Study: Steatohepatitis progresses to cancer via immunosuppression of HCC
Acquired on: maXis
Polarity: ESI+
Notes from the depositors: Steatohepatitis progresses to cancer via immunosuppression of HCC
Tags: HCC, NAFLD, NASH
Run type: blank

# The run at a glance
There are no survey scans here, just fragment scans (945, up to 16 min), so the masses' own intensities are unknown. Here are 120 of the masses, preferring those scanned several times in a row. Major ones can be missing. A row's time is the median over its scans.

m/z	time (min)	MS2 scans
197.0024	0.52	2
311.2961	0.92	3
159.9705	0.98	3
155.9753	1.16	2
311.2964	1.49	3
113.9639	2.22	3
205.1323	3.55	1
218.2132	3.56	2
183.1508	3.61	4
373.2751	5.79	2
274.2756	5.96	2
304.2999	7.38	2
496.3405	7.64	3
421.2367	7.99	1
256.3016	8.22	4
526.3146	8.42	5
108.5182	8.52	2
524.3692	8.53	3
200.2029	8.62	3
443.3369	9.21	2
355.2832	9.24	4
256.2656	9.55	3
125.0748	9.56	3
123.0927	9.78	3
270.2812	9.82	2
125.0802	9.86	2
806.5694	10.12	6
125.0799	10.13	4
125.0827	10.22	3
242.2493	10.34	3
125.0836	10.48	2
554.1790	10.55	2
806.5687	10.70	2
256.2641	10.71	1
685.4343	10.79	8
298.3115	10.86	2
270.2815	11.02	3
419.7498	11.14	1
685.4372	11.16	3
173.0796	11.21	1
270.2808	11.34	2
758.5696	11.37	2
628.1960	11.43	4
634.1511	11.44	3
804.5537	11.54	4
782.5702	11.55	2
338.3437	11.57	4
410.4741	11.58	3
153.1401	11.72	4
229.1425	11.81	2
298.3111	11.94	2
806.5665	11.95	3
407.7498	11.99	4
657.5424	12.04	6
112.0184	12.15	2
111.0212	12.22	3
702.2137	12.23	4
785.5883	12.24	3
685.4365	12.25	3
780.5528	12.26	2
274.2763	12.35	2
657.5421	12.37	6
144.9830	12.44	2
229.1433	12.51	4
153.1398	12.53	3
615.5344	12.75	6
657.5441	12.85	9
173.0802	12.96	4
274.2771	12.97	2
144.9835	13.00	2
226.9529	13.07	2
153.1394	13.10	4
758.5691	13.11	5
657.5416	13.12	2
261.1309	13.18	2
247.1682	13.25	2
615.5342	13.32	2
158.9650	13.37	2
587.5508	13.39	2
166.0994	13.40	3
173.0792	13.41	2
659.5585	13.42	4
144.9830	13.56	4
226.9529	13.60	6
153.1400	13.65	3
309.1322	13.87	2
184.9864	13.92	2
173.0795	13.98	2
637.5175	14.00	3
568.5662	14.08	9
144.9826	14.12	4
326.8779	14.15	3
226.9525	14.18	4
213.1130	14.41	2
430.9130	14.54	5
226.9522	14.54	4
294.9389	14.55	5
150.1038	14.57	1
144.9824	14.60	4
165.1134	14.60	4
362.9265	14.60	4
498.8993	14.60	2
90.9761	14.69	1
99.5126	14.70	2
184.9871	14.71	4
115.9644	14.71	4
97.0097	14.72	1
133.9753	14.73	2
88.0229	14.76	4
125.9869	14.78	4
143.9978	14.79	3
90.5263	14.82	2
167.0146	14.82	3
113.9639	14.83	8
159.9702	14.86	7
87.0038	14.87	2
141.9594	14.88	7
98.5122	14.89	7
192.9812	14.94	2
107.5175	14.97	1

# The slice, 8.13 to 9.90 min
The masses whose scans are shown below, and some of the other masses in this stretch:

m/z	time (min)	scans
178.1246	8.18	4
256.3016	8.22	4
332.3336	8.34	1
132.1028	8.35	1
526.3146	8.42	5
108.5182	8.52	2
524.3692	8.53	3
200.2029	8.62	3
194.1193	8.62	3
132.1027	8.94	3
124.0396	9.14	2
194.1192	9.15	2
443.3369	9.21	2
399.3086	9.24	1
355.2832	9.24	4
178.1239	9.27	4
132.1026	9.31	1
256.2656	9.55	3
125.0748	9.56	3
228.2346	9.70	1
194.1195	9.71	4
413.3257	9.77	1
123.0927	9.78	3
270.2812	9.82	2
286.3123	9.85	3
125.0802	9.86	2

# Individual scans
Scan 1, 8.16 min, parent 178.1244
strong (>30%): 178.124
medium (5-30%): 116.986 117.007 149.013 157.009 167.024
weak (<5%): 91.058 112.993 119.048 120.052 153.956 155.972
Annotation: The ion is C11H16NO+. This scan alone may not settle the call.

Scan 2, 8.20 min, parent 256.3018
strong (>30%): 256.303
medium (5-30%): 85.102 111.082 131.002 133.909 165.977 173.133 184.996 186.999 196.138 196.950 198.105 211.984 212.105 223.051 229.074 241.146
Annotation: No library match. Formula: undetermined. Small ions: 85.102 C6H13+.

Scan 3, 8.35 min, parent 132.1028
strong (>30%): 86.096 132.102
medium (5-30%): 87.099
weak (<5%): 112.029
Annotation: Tentatively Leucine, CC(C)CC(N)C(=O)O or a related isomer (C6H13NO2, [M+H]+). Estimated probability 0.61.
Peak formulas, by exact mass:
132.102 C6H14NO2+ precursor
86.096 C5H12N+ (loss of CH2O2)

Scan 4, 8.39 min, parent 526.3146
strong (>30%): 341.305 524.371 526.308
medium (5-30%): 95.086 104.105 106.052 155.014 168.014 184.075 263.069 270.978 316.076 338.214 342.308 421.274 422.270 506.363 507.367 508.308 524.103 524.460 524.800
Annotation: Tentatively the lipid LPS 18:0 (C24H48NO9P, [M+H]+). Estimated probability 0.50.
Peak formulas, by exact mass:
526.308 C24H49NO9P+ precursor
508.308 C24H47NO8P+ (loss of H2O)
421.274 C21H42O6P+
341.305 C21H41O3+
316.076 C9H19NO9P+
104.105 C5H14NO+
95.086 C7H11+

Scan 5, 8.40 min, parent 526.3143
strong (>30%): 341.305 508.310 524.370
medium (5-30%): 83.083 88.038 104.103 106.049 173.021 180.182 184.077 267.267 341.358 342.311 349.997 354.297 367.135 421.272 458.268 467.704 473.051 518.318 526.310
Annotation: Probably LPS 18:0, C24H48NO9P, as [M+H]+. Estimated probability 0.73.
Peak formulas, by exact mass:
526.310 C24H49NO9P+ precursor
458.268 C23H41NO6P+
421.272 C21H42O6P+
354.297 C21H40NO3+
341.305 C21H41O3+
267.267 C18H35O+
184.077 C12H10NO+
173.021 C3H10O6P+
106.049 C3H8NO3+
88.038 C3H6NO2+

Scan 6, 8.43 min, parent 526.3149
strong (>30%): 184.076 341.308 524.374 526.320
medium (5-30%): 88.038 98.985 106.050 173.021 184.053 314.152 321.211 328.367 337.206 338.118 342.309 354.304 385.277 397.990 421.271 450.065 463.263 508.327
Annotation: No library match. Formula: undetermined. Small ions: 106.050 C3H8NO3+, 88.038 C3H6NO2+.

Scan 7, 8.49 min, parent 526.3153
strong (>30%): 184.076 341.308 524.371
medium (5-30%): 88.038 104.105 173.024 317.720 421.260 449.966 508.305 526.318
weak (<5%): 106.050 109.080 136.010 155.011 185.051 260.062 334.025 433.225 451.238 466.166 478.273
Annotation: The ion is C24H49NO9P+. Estimated probability 1.00. Class: Glycerophospholipids.
Peak formulas, by exact mass:
526.318 C24H49NO9P+ precursor
508.305 C24H47NO8P+ (loss of H2O)
421.260 C24H37O6+
341.308 C21H41O3+
184.076 C12H10NO+
88.038 C3H6NO2+

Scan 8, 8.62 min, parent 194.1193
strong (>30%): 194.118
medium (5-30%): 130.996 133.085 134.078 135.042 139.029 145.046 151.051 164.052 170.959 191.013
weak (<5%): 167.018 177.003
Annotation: Tentative composition C11H16NO2+. This scan alone may not settle the call.

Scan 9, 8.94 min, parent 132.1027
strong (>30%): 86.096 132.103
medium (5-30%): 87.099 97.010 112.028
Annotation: Tentatively Leucine, CC(C)CC(N)C(=O)O or a related isomer (C6H13NO2, [M+H]+). Estimated probability 0.57. Class: Carboxylic acids and derivatives. This scan alone may not settle the call.
Peak formulas, by exact mass:
132.103 C6H14NO2+ precursor
86.096 C5H12N+ (loss of CH2O2)

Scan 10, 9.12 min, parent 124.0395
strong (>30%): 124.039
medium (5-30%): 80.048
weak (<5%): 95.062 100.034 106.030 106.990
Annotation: C6H6NO2+; most likely C6H5NO2 as [M+H]+. No structure assigned.

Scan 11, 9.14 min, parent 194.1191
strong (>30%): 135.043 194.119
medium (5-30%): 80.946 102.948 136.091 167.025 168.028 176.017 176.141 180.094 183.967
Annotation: Tentative composition C11H16NO2+. This scan alone may not settle the call.

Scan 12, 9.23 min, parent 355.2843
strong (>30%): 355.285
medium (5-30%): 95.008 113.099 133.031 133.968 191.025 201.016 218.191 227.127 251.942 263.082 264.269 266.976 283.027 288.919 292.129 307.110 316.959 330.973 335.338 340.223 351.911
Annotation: The ion is C21H39O4+. This scan alone may not settle the call.

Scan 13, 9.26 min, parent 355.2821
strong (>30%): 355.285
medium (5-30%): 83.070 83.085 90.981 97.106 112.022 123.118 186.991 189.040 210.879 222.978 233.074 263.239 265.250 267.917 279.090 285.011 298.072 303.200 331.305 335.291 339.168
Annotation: The ion is C21H39O4+. This scan alone may not settle the call.

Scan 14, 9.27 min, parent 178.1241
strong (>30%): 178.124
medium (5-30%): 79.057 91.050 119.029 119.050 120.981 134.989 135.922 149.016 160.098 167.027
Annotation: The ion is C11H16NO+. This scan alone may not settle the call.

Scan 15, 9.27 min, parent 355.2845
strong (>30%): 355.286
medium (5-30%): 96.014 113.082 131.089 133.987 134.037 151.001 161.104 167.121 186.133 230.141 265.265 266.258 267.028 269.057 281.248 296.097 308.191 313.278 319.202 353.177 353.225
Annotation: The ion is C21H39O4+. This scan alone may not settle the call.

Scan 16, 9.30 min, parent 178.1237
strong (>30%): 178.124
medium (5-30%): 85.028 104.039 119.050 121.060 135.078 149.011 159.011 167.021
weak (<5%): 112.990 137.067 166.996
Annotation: Tentative composition C11H16NO+. This scan alone may not settle the call.

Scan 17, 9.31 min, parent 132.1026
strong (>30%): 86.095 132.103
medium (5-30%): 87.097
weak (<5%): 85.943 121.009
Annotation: C6H14NO2+; most likely C6H13NO2 as [M+H]+. No structure assigned. Estimated probability 0.92. Class: Carboxylic acids and derivatives. This scan alone may not settle the call.
Possible structures for C6H13NO2 [M+H]+ (probability):
Leucine, CC(C)CC(N)C(=O)O: 0.41
Isoleucine, CCC(C)C(N)C(=O)O: 0.08
something else: 0.51
Peak formulas, by exact mass:
132.103 C6H14NO2+ precursor
86.095 C5H12N+ (loss of CH2O2)

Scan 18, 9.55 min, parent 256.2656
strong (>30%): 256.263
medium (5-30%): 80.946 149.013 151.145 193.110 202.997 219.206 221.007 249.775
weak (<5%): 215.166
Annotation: Tentative composition C16H34NO+. This scan alone may not settle the call.

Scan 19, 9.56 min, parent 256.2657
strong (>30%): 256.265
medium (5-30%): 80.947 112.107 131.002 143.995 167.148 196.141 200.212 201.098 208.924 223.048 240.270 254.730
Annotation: Tentative composition C16H34NO+. This scan alone may not settle the call.

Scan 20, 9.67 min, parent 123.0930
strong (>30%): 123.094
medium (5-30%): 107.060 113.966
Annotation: Tentative composition C5H16OP+. Possibly formed in the source. Estimated probability 0.51.
Peak formulas, by exact mass:
123.094 C5H16OP+ precursor
107.060 C4H12OP+ (loss of CH4)

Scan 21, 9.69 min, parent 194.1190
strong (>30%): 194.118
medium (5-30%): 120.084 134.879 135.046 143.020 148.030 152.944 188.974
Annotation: The ion is C11H16NO2+. This scan alone may not settle the call.

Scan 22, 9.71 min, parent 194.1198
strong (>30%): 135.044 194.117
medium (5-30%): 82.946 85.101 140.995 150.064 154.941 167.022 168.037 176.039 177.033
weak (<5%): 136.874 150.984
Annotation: The ion is C11H16NO2+. This scan alone may not settle the call.

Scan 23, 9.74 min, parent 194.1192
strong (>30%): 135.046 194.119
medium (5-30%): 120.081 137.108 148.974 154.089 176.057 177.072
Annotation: The ion is C11H16NO2+. This scan alone may not settle the call.

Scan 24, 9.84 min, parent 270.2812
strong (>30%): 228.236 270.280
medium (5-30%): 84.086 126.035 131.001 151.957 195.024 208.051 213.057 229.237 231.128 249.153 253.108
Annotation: Tentative composition C17H36NO+. This scan alone may not settle the call. Much of the strong signal is not assigned to this ion.

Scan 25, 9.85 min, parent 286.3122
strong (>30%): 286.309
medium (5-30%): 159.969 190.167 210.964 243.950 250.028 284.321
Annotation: Tentative composition C18H40NO+. This scan alone may not settle the call.

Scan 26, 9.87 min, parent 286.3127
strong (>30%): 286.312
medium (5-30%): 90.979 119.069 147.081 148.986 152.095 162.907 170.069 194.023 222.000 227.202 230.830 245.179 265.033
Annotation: Tentative composition C18H40NO+. This scan alone may not settle the call. Much of the strong signal is not assigned to this ion.

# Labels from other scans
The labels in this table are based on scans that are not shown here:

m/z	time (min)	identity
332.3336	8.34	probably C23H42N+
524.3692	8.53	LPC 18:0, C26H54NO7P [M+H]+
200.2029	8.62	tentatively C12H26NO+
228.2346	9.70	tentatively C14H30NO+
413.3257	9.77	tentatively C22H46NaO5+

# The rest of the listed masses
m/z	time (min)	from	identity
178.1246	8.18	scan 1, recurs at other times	probably C11H16NO+ (perhaps background, or a peak's tail)
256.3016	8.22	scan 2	unknown
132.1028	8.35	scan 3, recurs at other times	tentatively Leucine or an isomer, C6H13NO2 [M+H]+ (perhaps background, or a peak's tail)
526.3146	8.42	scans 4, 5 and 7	likely LPS 18:0, C24H48NO9P [M+H]+
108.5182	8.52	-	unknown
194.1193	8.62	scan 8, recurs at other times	tentatively C11H16NO2+ (perhaps background, or a peak's tail)
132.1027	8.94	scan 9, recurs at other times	tentatively Leucine or an isomer, C6H13NO2 [M+H]+ (perhaps background, or a peak's tail)
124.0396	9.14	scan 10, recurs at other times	probably C6H5NO2 [M+H]+ (perhaps background, or a peak's tail)
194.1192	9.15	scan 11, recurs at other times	tentatively C11H16NO2+ (perhaps background, or a peak's tail)
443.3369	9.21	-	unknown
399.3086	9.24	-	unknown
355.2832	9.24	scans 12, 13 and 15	probably C21H39O4+
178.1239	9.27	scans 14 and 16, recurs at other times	probably C11H16NO+ (perhaps background, or a peak's tail)
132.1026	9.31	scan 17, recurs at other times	probably C6H13NO2 [M+H]+ (perhaps background, or a peak's tail)
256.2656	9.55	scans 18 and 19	tentatively C16H34NO+
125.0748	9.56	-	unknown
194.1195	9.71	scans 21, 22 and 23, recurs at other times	probably C11H16NO2+ (perhaps background, or a peak's tail)
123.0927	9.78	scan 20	tentatively C5H16OP+
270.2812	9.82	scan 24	tentatively C17H36NO+ (the spectrum may be mixed)
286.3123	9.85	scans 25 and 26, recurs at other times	tentatively C18H40NO+ (perhaps background, or a peak's tail)
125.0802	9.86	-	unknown